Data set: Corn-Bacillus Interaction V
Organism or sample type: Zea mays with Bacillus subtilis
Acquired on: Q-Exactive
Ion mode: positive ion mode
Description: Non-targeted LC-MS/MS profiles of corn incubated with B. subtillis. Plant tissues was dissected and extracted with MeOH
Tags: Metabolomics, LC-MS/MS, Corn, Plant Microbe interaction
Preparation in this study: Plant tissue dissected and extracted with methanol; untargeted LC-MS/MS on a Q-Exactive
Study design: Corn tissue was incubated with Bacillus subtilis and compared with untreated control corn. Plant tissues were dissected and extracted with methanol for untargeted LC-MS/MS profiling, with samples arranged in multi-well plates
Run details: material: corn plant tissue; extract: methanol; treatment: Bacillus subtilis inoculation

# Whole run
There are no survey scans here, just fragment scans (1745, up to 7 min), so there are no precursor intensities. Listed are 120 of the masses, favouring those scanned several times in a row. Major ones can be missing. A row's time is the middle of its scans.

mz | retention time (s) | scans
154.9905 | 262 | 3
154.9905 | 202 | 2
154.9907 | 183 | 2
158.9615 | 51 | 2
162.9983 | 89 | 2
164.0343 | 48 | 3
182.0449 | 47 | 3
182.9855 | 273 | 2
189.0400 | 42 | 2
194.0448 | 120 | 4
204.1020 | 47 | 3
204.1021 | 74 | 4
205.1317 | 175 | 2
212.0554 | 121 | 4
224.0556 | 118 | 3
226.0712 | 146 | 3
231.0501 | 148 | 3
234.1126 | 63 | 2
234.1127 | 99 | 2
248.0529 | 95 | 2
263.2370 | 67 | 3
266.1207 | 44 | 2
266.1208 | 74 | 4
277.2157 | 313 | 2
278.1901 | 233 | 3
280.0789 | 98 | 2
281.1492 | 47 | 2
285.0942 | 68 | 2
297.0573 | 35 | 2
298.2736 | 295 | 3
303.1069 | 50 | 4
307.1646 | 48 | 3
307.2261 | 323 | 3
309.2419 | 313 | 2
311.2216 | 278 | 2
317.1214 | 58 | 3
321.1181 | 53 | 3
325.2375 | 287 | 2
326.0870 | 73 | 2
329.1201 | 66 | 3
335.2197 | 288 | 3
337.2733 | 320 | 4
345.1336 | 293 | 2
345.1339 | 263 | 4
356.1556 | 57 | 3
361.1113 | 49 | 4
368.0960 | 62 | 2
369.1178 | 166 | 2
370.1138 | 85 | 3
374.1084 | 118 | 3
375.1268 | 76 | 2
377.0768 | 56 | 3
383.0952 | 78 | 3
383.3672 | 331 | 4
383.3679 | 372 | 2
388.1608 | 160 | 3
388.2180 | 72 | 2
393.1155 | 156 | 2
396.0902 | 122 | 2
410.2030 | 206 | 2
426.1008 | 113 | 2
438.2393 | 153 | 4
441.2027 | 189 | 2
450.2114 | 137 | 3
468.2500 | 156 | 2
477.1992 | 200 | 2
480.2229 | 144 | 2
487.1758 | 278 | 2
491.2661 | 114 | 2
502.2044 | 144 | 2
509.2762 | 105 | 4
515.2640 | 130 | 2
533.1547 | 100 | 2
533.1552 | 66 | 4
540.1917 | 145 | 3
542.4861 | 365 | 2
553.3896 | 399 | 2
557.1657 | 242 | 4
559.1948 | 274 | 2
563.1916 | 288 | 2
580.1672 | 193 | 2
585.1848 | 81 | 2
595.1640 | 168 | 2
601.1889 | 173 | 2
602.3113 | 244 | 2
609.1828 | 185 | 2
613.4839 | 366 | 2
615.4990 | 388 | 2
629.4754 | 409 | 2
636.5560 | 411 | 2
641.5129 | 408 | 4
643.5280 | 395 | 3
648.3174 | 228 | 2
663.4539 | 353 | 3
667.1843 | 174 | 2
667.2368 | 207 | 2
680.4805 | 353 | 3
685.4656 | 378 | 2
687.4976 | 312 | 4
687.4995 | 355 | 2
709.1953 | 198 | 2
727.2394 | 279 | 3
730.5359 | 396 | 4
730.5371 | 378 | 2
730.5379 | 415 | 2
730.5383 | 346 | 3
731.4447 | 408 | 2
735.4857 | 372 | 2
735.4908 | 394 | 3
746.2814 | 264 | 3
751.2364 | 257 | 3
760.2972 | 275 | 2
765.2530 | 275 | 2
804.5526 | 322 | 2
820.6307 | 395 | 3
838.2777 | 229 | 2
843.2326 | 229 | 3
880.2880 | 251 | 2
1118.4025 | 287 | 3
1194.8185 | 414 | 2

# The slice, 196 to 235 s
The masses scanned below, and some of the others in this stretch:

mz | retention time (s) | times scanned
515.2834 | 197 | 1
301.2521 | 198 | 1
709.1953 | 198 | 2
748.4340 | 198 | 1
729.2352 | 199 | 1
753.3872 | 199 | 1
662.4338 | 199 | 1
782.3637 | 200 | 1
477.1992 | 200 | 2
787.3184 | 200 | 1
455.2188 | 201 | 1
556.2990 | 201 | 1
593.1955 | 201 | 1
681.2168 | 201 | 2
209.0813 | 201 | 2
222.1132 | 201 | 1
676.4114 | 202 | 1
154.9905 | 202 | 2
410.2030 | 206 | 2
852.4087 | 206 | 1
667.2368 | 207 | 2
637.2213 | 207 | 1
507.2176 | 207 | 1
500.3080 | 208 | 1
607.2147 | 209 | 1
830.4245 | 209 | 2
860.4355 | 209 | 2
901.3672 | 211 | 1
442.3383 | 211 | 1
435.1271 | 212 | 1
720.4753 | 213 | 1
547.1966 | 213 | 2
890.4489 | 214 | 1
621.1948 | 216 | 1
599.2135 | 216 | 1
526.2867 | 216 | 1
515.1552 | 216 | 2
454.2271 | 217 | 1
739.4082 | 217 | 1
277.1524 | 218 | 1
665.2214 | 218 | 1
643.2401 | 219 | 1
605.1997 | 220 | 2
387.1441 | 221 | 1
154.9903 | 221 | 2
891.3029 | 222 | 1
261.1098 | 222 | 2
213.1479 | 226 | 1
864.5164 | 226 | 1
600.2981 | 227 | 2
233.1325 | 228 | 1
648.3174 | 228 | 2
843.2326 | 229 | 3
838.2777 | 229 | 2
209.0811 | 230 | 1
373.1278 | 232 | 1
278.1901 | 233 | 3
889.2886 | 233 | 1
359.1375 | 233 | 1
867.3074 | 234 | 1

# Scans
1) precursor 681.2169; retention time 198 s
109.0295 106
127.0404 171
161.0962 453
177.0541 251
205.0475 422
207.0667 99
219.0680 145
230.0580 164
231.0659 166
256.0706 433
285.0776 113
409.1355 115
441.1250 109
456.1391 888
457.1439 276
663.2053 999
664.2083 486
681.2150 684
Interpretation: C33H38NaO14+; most likely C33H38O14 as [M+Na]+. No structure assigned.
Peaks:
m/z 161.0962 C11H13O+
m/z 177.0541 C10H9O3+
m/z 205.0475 C9H10NaO4+
m/z 230.0580 C13H10O4+•
m/z 231.0659 C13H11O4+
m/z 256.0706 C13H13NaO4+•
m/z 409.1355 C16H25O12+
m/z 441.1250 C16H25O14+
m/z 456.1391 C22H25NaO9+•
m/z 663.2053 C33H36NaO13+ (H2O lost)
m/z 681.2150 precursor

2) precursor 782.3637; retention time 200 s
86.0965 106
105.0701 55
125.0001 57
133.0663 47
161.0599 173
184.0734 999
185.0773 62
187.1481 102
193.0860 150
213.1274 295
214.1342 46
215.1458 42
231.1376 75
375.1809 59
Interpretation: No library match. Formula: undetermined. Small ions: 105.0701 C8H9+, 86.0965 C5H12N+.

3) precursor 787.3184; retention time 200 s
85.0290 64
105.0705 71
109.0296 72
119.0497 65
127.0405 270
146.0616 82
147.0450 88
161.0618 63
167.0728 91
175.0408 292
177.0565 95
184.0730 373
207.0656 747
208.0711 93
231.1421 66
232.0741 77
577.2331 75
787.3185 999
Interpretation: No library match. Formula: undetermined. Small ions: 105.0705 C8H9+, 85.0290 C4H5O2+.

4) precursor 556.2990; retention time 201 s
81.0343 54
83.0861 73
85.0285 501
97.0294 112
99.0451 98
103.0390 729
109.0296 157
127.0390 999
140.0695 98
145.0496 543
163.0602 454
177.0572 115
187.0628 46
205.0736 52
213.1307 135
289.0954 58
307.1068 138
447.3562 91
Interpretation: C24H46NO13+; most likely C24H42O13 as [M+NH4]+. No structure assigned.
Peaks:
m/z 81.0343 C5H5O+
m/z 83.0861 C6H11+
m/z 85.0285 C4H5O2+
m/z 97.0294 C5H5O2+
m/z 99.0451 C5H7O2+
m/z 103.0390 C4H7O3+
m/z 127.0390 C6H7O3+
m/z 145.0496 C6H9O4+
m/z 163.0602 C6H11O5+
m/z 177.0572 C13H7N+•

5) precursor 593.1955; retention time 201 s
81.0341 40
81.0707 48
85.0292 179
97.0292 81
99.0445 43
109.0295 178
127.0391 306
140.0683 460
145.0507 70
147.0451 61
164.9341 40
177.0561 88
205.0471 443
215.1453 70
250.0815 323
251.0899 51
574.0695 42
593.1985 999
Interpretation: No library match. Formula: undetermined. Small ions: 127.0391 C6H7O3+, 99.0445 C5H7O2+, 97.0292 C5H5O2+, 85.0292 C4H5O2+, 81.0341 C5H5O+.

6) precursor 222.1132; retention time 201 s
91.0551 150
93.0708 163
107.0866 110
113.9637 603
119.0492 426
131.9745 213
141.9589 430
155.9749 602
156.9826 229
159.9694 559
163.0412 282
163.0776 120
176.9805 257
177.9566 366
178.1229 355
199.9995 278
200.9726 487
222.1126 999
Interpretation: Best ion formula, uncertain: C12H16NO3+. A better scan would help confirm this. Some main peaks are unassigned, so the spectrum may be mixed.

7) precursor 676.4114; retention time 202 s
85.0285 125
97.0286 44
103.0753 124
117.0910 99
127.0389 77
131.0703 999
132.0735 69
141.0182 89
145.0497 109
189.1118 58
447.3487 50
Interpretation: Best ion formula, uncertain: C30H62NO15+.
Peaks:
m/z 85.0285 C4H5O2+
m/z 97.0286 C5H5O2+
m/z 103.0753 C5H11O2+
m/z 117.0910 C6H13O2+
m/z 127.0389 C6H7O3+
m/z 131.0703 C6H11O3+
m/z 141.0182 C6H5O4+
m/z 145.0497 C6H9O4+
m/z 189.1118 C9H17O4+
m/z 447.3487 C28H47O4+

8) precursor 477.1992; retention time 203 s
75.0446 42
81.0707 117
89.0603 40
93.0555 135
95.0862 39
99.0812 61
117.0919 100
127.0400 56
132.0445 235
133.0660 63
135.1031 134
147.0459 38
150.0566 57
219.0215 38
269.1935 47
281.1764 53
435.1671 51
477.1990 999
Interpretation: C25H30N2NaO6+; most likely C25H30N2O6 as [M+Na]+. No structure assigned. Another ion of the same compound would help confirm this.
Peaks:
m/z 75.0446 C3H7O2+
m/z 81.0707 C6H9+
m/z 93.0555 C3H9O3+
m/z 95.0862 C7H11+
m/z 99.0812 C6H11O+
m/z 117.0919 C6H13O2+
m/z 127.0400 C7H6NNa+•
m/z 132.0445 C8H6NO+
m/z 435.1671 C23H26NNaO6+•
m/z 477.1990 precursor

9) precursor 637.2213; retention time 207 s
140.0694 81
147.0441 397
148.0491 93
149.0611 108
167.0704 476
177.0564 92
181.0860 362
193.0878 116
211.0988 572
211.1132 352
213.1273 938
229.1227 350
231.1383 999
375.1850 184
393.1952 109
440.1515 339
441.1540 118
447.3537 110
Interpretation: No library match. Formula: undetermined.

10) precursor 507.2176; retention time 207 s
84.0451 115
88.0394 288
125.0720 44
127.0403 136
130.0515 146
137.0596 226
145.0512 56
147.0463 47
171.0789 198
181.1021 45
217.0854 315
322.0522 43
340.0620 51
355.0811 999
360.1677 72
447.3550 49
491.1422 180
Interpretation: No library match. Formula: undetermined. Small ions: 88.0394 C3H6NO2+, 84.0451 C4H6NO+.

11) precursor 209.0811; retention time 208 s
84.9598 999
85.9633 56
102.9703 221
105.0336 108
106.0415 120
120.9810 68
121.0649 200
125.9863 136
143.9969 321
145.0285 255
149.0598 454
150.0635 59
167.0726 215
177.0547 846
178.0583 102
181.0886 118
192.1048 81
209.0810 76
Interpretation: The ion is C11H13O4+.

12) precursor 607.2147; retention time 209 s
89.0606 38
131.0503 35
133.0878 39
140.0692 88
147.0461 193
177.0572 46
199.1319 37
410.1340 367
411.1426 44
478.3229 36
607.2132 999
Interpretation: C31H36NaO11+; most likely C31H36O11 as [M+Na]+. No structure assigned. A better scan would help confirm this.
Ranked candidates for C31H36O11 [M+Na]+:
0.21 Hedyotol C, COc1cc(C(O)C(CO)Oc2c(OC)cc(C3OCC4C(c5ccc(O)c(OC)c5)OCC34)cc2OC)ccc1O
0.10 buddlenol B, COc1cc(C(O)C(CO)Oc2c(OC)cc(C3Oc4c(OC)cc(C=CCO)cc4C3CO)cc2OC)ccc1O
0.04 COc1ccc(C(O)C(CO)Oc2c(OC)cc(C3OCC4C(c5ccc(O)c(OC)c5)OCC34)cc2OC)cc1O
0.65 other
Peaks:
m/z 89.0606 C4H9O2+
m/z 410.1340 C21H23NaO7+•
m/z 607.2132 precursor

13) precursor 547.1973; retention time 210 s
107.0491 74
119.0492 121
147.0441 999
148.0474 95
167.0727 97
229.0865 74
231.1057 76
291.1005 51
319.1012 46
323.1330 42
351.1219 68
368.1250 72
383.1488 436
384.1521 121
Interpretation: C31H31O9+; most likely C31H30O9 as [M+H]+. No structure assigned.
Peaks:
m/z 107.0491 C7H7O+
m/z 119.0492 C8H7O+
m/z 147.0441 C9H7O2+
m/z 229.0865 C14H13O3+
m/z 291.1005 C19H15O3+
m/z 319.1012 C13H19O9+
m/z 351.1219 C21H19O5+ (C10H12O4 lost)
m/z 383.1488 C22H23O6+ (C9H8O3 lost)

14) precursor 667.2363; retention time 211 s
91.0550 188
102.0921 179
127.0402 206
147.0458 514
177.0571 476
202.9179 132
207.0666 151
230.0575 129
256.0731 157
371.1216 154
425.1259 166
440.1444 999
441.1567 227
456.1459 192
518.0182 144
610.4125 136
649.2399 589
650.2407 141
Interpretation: The ion is C33H40NaO13+. A better scan would help confirm this.

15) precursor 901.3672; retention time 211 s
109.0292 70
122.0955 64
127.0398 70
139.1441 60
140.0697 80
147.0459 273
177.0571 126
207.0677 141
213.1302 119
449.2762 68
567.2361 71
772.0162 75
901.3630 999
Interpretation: Best ion formula, uncertain: C48H54N4NaO12+. Another ion of the same compound would help confirm this.
Peaks:
m/z 109.0292 C6H5O2+
m/z 127.0398 C6H7O3+
m/z 177.0571 C13H7N+•
m/z 207.0677 C14H9NO+•
m/z 901.3630 precursor

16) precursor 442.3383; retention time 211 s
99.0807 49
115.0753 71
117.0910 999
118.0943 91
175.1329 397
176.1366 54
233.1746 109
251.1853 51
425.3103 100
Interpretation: Likely PPG (7), CC(O)COC(C)COC(C)COC(C)COC(C)COC(C)COC(C)CO (C21H44O8, [M+NH4]+).
Ranked candidates for C21H44O8 [M+NH4]+:
0.76 PPG (7), CC(O)COC(C)COC(C)COC(C)COC(C)COC(C)COC(C)CO
0.04 CC(O)COCC(C)OCC(C)OCC(C)OCC(C)OCC(C)OCC(C)O
0.20 other
Peaks:
m/z 99.0807 C6H11O+
m/z 115.0753 C6H11O2+
m/z 117.0910 C6H13O2+
m/z 175.1329 C9H19O3+
m/z 233.1746 C12H25O4+
m/z 251.1853 C12H27O5+ (C9H21NO3 lost)
m/z 425.3103 C21H45O8+ (NH3 lost)

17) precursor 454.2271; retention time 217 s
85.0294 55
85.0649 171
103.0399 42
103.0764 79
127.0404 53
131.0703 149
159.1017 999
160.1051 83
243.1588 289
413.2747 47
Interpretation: C19H36NO11+; most likely C19H32O11 as [M+NH4]+. No structure assigned.
Peaks:
m/z 85.0294 C4H5O2+
m/z 85.0649 C5H9O+
m/z 103.0399 C4H7O3+
m/z 131.0703 C6H11O3+
m/z 159.1017 C8H15O3+
m/z 243.1588 C13H23O4+

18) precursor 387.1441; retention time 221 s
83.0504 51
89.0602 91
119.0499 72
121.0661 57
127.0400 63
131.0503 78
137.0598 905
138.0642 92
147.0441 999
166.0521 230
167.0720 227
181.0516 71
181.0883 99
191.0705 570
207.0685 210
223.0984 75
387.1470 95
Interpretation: The ion is C21H23O7+.
Peaks:
m/z 89.0602 C4H9O2+
m/z 119.0499 C8H7O+
m/z 127.0400 C6H7O3+
m/z 137.0598 C8H9O2+
m/z 147.0441 C9H7O2+
m/z 191.0705 C11H11O3+ (C10H12O4 lost)
m/z 387.1470 precursor

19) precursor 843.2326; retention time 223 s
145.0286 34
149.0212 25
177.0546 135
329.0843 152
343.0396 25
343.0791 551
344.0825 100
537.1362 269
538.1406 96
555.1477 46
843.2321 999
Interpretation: [M+Na]+ of C38H44O20: Smiglaside C (Not validated), COc1cc(C=CC(=O)OCC2OC(CO)(OC3OC(COC(C)=O)C(OC(C)=O)C(O)C3OC(C)=O)C(OC(=O)C=Cc3ccc(O)c(OC)c3)C2O)ccc1O, or an isomer much like it.
Ranked candidates for C38H44O20 [M+Na]+:
0.42 Smiglaside C (Not validated), COc1cc(C=CC(=O)OCC2OC(CO)(OC3OC(COC(C)=O)C(OC(C)=O)C(O)C3OC(C)=O)C(OC(=O)C=Cc3ccc(O)c(OC)c3)C2O)ccc1O
0.04 COc1cc(C=CC(=O)OCC2OC(COC(C)=O)(OC3OC(COC(C)=O)C(O)C(O)C3OC(C)=O)C(OC(=O)C=Cc3ccc(O)c(OC)c3)C2O)ccc1O
0.54 other
Peaks:
m/z 145.0286 C9H5O2+
m/z 149.0212 C6H6NaO3+
m/z 177.0546 C10H9O3+
m/z 329.0843 C12H18NaO9+
m/z 343.0791 C16H16NaO7+
m/z 537.1362 C26H26NaO11+
m/z 843.2321 precursor

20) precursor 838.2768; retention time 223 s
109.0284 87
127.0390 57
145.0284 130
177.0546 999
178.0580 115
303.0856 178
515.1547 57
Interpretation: Appears at about the same time as scan 19, and the two masses fit one molecule, C38H44O20, as [M+Na]+ there and [M+NH4]+ here. [M+NH4]+ of C38H44O20: Smiglaside C (Not validated), COc1cc(C=CC(=O)OCC2OC(CO)(OC3OC(COC(C)=O)C(OC(C)=O)C(O)C3OC(C)=O)C(OC(=O)C=Cc3ccc(O)c(OC)c3)C2O)ccc1O, or an isomer much like it.
Ranked candidates for C38H44O20 [M+NH4]+:
0.35 Smiglaside C (Not validated), COc1cc(C=CC(=O)OCC2OC(CO)(OC3OC(COC(C)=O)C(OC(C)=O)C(O)C3OC(C)=O)C(OC(=O)C=Cc3ccc(O)c(OC)c3)C2O)ccc1O
0.03 COc1cc(C=CC(=O)OCC2OC(COC(C)=O)(OC3OC(COC(C)=O)C(O)C(O)C3O)C(OC(=O)C=Cc3ccc(O)c(OC)c3)C2OC(C)=O)ccc1O
0.62 other
Peaks:
m/z 109.0284 C6H5O2+
m/z 127.0390 C6H7O3+
m/z 145.0284 C9H5O2+
m/z 177.0546 C10H9O3+
m/z 303.0856 C16H15O6+
m/z 515.1547 C26H27O11+

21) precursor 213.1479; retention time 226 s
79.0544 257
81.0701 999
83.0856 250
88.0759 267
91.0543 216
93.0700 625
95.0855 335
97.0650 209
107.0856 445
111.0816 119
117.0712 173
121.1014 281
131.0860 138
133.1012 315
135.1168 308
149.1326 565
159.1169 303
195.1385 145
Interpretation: The ion is C12H21O3+.
Peaks:
m/z 79.0544 C6H7+ (C6H14O3 lost)
m/z 81.0701 C6H9+ (C6H12O3 lost)
m/z 83.0856 C6H11+ (C6H10O3 lost)
m/z 91.0543 C7H7+
m/z 93.0700 C7H9+ (C5H12O3 lost)
m/z 95.0855 C7H11+ (C5H10O3 lost)
m/z 97.0650 C6H9O+ (C6H12O2 lost)
m/z 107.0856 C8H11+ (C4H10O3 lost)
m/z 121.1014 C9H13+ (C3H8O3 lost)
m/z 131.0860 C10H11+
m/z 133.1012 C10H13+
m/z 135.1168 C10H15+ (C2H6O3 lost)
m/z 149.1326 C11H17+ (CH2O2 + H2O lost)
m/z 159.1169 C12H15+ (3 H2O lost)
m/z 195.1385 C12H19O2+ (H2O lost)

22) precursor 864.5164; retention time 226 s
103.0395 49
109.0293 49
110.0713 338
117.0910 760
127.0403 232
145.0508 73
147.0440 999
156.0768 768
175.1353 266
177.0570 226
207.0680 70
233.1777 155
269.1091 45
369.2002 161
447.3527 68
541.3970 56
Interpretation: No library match. Formula: undetermined. Small ions: 156.0768 C6H10N3O2+, 145.0508 C7H5N4+, 117.0910 C6H13O2+, 110.0713 C5H8N3+. Possible markers: 110.0713 (histidine immonium).

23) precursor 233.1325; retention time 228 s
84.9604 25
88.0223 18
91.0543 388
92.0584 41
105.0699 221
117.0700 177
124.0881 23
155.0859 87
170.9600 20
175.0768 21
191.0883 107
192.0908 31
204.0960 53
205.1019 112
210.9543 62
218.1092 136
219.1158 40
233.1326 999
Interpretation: The ion is C18H17+.
Ranked candidates:
0.11 C=CC=C1c2ccccc2CCc2ccccc21 as [M+H]+
0.03 OCCC=C1c2ccccc2CCc2ccccc21 as [M+H-H2O]+
0.86 other
Peaks:
m/z 91.0543 C7H7+ (C11H10 lost)
m/z 105.0699 C8H9+ (C10H8 lost)
m/z 117.0700 C9H9+ (C9H8 lost)
m/z 155.0859 C12H11+ (C6H6 lost)
m/z 205.1019 C16H13+ (C2H4 lost)
m/z 218.1092 C17H14+•
m/z 233.1326 precursor

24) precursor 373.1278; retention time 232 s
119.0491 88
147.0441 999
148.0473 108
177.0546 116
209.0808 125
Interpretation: C20H21O7+; most likely C20H20O7 as [M+H]+. No structure assigned.
Peaks:
m/z 119.0491 C8H7O+
m/z 147.0441 C9H7O2+
m/z 177.0546 C10H9O3+ (C10H12O4 lost)
m/z 209.0808 C11H13O4+ (C9H8O3 lost)

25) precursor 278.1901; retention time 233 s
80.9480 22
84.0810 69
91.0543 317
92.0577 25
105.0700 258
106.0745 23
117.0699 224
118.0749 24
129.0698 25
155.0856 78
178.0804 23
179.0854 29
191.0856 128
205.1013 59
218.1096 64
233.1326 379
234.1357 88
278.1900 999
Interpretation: The ion is C20H24N+.
Peaks:
m/z 84.0810 C5H10N+ (C15H14 lost)
m/z 91.0543 C7H7+ (C13H17N lost)
m/z 105.0700 C8H9+ (C12H15N lost)
m/z 117.0699 C9H9+ (C11H15N lost)
m/z 129.0698 C10H9+ (C10H15N lost)
m/z 155.0856 C12H11+ (C8H13N lost)
m/z 179.0854 C14H11+ (C6H13N lost)
m/z 191.0856 C15H11+ (C5H13N lost)
m/z 205.1013 C16H13+ (C4H11N lost)
m/z 218.1096 C17H14+•
m/z 233.1326 C18H17+ (C2H7N lost)
m/z 278.1900 precursor

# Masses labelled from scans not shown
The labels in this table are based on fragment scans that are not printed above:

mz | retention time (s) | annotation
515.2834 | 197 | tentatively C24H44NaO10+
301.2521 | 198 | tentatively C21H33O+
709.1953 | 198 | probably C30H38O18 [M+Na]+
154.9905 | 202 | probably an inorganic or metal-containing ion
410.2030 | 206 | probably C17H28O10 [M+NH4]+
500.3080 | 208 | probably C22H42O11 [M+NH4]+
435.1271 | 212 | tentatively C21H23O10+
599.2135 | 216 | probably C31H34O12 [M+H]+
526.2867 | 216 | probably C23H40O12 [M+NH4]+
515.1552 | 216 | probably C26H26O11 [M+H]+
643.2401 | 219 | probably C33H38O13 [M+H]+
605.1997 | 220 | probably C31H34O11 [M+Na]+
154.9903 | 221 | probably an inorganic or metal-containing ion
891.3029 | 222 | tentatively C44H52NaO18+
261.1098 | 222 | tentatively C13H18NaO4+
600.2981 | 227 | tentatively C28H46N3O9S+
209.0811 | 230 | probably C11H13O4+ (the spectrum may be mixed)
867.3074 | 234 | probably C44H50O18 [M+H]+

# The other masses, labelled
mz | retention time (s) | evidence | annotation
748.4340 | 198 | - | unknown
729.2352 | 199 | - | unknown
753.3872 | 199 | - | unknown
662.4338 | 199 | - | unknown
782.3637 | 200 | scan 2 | unknown
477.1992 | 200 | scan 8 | probably C25H30N2O6 [M+Na]+
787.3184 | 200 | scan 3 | unknown
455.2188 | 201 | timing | probably [M+H]+ of the molecule that gives 477.1992 (C25H30N2O6)
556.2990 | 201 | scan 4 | probably C24H42O13 [M+NH4]+
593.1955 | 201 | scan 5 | unknown
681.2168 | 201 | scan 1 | probably C33H38O14 [M+Na]+
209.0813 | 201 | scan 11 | probably C11H13O4+
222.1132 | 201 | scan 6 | tentatively C12H16NO3+ (the spectrum may be mixed)
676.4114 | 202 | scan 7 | tentatively C30H62NO15+
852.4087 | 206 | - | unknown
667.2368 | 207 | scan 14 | probably C33H40NaO13+
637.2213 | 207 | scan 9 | unknown
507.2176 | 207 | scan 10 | unknown
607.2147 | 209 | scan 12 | probably C31H36O11 [M+Na]+
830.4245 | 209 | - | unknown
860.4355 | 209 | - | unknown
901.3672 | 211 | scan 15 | tentatively C48H54N4NaO12+
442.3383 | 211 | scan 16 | likely PPG (7), C21H44O8 [M+NH4]+, usually a lab contaminant
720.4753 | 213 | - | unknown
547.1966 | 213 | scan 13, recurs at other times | probably C31H30O9 [M+H]+ (perhaps background, or a peak's tail)
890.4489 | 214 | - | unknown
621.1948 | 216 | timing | probably [M+Na]+ of the molecule that gives 599.2135 (C31H34O12)
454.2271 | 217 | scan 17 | probably C19H32O11 [M+NH4]+
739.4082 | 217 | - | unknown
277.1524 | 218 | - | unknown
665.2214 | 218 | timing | probably [M+Na]+ of the molecule that gives 643.2401 (C33H38O13)
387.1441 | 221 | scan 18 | C21H23O7+
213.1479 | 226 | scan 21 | C12H21O3+
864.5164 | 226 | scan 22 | unknown
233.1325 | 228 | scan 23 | C18H17+
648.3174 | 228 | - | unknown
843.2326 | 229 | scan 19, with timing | probably [M+Na]+ of the molecule that gives 838.2777 (Smiglaside C (Not validated) or an isomer)
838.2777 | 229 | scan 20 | Smiglaside C (Not validated) or an isomer, C38H44O20 [M+NH4]+
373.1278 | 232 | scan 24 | probably C20H20O7 [M+H]+
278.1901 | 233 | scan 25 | C20H24N+
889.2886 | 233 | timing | probably [M+Na]+ of the molecule that gives 867.3074 (C44H50O18)
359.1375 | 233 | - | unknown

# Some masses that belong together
- At 200 s, 2 masses probably come from one molecule, C25H30N2O6: 477.1992 [M+Na]+ and 455.2188 [M+H]+.
- At 216 s, 2 masses probably come from one molecule, C31H34O12: 599.2135 [M+H]+ and 621.1948 [M+Na]+.
- At 219 s, 2 masses probably come from one molecule, C33H38O13: 643.2401 [M+H]+ and 665.2214 [M+Na]+.
- At 229 s, 2 masses probably come from one molecule, Smiglaside C (Not validated) or an isomer (C38H44O20): 838.2777 [M+NH4]+ and 843.2326 [M+Na]+.
- At 234 s, 2 masses probably come from one molecule, C44H50O18: 867.3074 [M+H]+ and 889.2886 [M+Na]+.